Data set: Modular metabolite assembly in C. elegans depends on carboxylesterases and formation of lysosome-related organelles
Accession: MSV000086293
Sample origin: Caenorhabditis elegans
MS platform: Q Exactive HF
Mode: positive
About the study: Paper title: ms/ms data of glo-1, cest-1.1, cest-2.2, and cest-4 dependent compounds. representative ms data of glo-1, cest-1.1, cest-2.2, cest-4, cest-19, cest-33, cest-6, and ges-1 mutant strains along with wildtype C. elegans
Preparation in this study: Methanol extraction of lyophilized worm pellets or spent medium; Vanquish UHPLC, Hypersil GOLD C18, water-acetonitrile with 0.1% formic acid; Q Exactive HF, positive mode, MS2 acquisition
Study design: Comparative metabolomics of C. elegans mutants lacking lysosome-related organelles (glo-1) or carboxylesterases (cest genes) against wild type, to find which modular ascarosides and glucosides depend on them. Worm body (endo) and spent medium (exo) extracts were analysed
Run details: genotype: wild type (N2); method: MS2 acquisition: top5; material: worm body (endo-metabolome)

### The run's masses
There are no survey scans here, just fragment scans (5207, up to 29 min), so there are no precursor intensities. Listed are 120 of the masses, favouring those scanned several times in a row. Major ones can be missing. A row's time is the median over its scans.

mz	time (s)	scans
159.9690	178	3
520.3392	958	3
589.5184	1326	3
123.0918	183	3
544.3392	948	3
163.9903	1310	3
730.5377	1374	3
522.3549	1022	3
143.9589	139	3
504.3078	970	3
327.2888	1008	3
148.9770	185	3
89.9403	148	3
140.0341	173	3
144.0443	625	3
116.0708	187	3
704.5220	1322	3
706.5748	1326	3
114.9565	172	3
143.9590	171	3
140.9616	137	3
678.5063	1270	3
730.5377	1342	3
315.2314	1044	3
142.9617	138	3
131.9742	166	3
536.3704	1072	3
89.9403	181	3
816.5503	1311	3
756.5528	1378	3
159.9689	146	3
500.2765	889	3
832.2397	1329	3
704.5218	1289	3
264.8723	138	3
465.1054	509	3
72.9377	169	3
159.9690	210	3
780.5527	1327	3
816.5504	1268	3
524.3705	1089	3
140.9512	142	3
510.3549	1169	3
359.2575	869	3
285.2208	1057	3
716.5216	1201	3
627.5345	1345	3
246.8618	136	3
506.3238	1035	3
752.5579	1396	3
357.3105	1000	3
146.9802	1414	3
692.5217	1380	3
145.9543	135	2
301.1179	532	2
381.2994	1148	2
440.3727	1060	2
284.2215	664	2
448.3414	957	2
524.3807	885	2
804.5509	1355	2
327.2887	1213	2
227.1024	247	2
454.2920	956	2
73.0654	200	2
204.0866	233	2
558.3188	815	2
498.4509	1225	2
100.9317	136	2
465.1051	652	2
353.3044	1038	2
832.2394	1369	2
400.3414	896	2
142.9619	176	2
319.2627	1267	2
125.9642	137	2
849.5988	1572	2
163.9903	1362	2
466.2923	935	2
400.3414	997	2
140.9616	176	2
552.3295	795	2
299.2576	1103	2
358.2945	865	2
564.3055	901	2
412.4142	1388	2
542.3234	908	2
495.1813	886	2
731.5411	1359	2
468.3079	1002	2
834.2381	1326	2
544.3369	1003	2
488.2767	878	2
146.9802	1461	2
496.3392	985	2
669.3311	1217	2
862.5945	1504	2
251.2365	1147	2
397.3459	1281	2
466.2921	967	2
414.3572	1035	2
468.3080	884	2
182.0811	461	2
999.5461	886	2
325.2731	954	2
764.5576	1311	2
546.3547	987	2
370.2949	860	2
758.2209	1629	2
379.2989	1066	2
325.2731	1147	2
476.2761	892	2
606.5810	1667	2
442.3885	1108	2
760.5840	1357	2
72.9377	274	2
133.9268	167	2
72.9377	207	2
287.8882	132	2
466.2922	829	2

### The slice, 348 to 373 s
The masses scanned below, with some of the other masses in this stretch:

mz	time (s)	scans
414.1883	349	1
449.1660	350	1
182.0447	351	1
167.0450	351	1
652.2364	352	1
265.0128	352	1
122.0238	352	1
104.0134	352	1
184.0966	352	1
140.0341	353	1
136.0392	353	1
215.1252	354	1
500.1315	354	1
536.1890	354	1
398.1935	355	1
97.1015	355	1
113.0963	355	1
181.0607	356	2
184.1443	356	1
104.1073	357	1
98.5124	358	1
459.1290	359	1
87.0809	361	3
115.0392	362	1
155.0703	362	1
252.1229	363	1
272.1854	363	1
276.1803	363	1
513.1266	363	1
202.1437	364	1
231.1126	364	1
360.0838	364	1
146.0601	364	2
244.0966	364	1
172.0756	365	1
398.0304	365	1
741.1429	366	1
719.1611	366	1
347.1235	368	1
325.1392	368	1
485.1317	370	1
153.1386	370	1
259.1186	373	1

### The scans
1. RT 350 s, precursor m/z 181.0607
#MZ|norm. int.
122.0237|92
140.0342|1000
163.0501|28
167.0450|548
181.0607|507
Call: The ion is C8H9N2O3+. Class: Pyridines and derivatives.

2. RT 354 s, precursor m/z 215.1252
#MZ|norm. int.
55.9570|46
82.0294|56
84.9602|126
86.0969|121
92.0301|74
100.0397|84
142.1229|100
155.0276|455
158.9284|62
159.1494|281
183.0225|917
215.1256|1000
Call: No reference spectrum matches. No formula scored well. Fragments with one fitting formula: 142.1229 C8H16NO+, 86.0969 C5H12N+.

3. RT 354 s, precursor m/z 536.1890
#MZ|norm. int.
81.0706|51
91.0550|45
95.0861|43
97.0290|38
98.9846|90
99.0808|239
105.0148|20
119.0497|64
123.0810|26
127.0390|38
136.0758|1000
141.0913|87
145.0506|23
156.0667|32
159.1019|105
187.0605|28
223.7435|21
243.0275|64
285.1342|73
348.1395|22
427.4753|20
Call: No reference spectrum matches. Candidate ion formulas, none certain: C27H31NNaO9+, score 0.31. Fragments with one fitting formula: 159.1019 C8H15O3+, 141.0913 C8H13O2+, 136.0758 C8H10NO+, 99.0808 C6H11O+, 81.0706 C6H9+.

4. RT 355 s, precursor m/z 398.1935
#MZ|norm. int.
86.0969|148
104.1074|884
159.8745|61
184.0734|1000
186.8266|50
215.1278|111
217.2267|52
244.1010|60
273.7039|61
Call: Fragment formulas: 215.1278 C11H19O4+, 184.0734 C5H15NO4P+, 104.1074 C5H14NO+, 86.0969 C5H12N+. Ion C16H33NO8P+, likely [M+H]+ of C16H32NO8P; structure open. Class: Glycerophospholipids.
Possible structures for C16H32NO8P [M+H]+ (probability):
- CCCC(=O)OCC(COP(=O)([O-])OCC[N+](C)(C)C)OC(=O)CCC: 16%
- CCCCCC(=O)OCC(COP(=O)([O-])OCC[N+](C)(C)C)OC(C)=O: 7%
- not listed: 77%

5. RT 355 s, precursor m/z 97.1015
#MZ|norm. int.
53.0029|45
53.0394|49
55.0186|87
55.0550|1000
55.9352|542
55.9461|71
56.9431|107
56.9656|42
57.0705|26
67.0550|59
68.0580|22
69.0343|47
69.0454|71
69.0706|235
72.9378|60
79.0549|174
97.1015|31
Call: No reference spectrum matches. No formula scored well. Losses from the precursor: C2H4 to 69.0706, C3H6 to 55.0550. Fragments with one fitting formula: 69.0706 C5H9+, 67.0550 C5H7+.

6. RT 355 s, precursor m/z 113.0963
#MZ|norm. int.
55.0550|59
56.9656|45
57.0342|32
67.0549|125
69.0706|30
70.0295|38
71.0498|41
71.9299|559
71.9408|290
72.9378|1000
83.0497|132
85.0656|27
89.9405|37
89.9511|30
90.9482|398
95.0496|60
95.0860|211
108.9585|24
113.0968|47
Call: Peaks explained: 95.0860 C7H11+, 83.0497 C5H7O+, 71.0498 C4H7O+, 67.0549 C5H7+, 55.0550 C4H7+. Tentative composition C7H13O+. Some main peaks are unassigned, so the spectrum may be mixed.

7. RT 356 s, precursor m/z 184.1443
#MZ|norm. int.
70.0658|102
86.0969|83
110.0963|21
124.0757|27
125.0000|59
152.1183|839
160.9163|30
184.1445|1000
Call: Ion C9H18N3O+, likely [M+H]+ of C9H17N3O; structure open.

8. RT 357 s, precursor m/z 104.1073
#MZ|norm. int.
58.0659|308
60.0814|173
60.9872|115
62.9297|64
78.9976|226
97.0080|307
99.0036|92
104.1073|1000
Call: Likely Choline, C[N+](C)(C)CCO or a close isomer (C5H14NO, [M]+).

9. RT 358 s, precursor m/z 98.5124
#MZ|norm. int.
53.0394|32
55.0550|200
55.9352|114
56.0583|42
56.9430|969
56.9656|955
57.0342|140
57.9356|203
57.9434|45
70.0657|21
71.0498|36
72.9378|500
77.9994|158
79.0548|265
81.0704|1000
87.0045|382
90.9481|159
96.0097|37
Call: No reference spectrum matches. No formula scored well.

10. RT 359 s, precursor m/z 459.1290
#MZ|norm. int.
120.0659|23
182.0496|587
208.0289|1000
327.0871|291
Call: Likely CSc1nc(NC(=O)NC(C(=O)O)C(C)O)c2ncn(C3OC(CO)C(O)C3O)c2n1 (C16H22N6O8S, [M+H]+). Class: Purine nucleosides.
Possible structures for C16H22N6O8S [M+H]+ (probability):
- CSc1nc(NC(=O)NC(C(=O)O)C(C)O)c2ncn(C3OC(CO)C(O)C3O)c2n1: 74%
- not listed: 26%

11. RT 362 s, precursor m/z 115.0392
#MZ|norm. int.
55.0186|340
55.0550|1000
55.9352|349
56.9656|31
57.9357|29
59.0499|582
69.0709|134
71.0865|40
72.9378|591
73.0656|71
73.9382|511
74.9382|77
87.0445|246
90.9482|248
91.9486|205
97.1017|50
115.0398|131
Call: Tentative composition C5H7O3+.

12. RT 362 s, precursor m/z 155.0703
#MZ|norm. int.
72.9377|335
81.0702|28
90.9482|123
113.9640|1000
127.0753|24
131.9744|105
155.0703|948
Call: The ion is C8H11O3+. Some main peaks are unassigned, so the spectrum may be mixed.

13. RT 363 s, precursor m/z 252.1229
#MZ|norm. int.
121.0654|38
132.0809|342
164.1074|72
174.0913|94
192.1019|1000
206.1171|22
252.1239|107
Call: Ion C13H18NO4+, likely [M+H]+ of C13H17NO4; structure open. Class: Carboxylic acids and derivatives.

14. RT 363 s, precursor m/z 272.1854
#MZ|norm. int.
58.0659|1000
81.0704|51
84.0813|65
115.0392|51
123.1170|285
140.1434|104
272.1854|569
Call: The ion is C14H26NO4+. Class: Fatty Acyls.

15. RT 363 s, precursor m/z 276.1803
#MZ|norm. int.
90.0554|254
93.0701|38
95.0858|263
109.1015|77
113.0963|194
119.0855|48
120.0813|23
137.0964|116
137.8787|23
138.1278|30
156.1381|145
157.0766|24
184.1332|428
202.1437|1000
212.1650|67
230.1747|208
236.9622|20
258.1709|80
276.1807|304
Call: Assigned ions: 202.1437 C10H20NO3+, 184.1332 C10H18NO2+, 95.0858 C7H11+. Ion C13H26NO5+, likely [M+H]+ of C13H25NO5; structure open. Class: Carboxylic acids and derivatives.

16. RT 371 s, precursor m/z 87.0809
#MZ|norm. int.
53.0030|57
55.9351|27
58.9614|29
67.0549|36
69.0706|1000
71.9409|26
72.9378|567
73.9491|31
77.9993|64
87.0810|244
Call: The ion is C5H11O+.
Possible structures for C5H10O [M+H]+ (probability):
- Cyclopentanol, OC1CCCC1: 18%
- 2-methyl-3-buten-2-ol, C=CC(C)(C)O: 5%
- 2-Methyltetrahydrofuran, CC1CCCO1: 5%
- 3-Methyl-3-buten-2-ol, (R)-, C=C(C)C(C)O: 3%
- not listed: 69%

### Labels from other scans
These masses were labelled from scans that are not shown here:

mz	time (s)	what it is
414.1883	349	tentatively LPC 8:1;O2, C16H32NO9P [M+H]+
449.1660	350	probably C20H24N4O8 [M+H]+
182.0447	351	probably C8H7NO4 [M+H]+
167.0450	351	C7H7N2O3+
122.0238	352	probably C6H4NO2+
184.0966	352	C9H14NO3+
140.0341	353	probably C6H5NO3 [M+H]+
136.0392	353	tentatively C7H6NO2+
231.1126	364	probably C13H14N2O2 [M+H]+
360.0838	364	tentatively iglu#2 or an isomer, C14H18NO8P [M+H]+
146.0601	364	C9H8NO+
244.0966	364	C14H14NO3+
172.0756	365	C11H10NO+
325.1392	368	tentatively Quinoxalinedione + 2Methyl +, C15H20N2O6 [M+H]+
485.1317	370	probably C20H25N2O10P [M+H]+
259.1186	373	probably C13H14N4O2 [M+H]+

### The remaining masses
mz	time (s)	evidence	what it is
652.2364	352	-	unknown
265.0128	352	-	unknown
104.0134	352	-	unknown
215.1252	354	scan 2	unknown
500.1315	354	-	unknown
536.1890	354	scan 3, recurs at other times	unknown (perhaps background, or a peak's tail)
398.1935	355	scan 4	probably C16H32NO8P [M+H]+
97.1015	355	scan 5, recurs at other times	unknown (perhaps background, or a peak's tail)
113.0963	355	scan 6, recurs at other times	tentatively C7H13O+ (the spectrum may be mixed) (perhaps background, or a peak's tail)
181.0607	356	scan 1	C8H9N2O3+
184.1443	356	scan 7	probably C9H17N3O [M+H]+
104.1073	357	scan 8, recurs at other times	likely Choline or an isomer, C5H14NO [M]+ (perhaps background, or a peak's tail)
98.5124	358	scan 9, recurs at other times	unknown (perhaps background, or a peak's tail)
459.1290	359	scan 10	likely CSc1nc(NC(=O)NC(C(=O)O)C(C)O)c2ncn(C3OC(CO)C(O)C3O)c2n1, C16H22N6O8S [M+H]+
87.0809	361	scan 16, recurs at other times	C5H11O+ (perhaps background, or a peak's tail)
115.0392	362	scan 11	tentatively C5H7O3+
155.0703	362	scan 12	probably C8H11O3+ (the spectrum may be mixed)
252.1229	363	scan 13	probably C13H17NO4 [M+H]+
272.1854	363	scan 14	C14H26NO4+
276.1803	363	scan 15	probably C13H25NO5 [M+H]+
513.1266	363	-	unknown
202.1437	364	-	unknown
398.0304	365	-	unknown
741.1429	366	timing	probably [2M+Na]+ of the molecule that gives 360.0838 (tentatively iglu#2 or an isomer)
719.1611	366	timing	probably [2M+H]+ of the molecule that gives 360.0838 (tentatively iglu#2 or an isomer)
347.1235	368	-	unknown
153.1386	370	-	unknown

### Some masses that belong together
- At 364 s, 3 masses probably come from one molecule, tentatively iglu#2 or an isomer (C14H18NO8P): 360.0838 [M+H]+, 719.1611 [2M+H]+ and 741.1429 [2M+Na]+.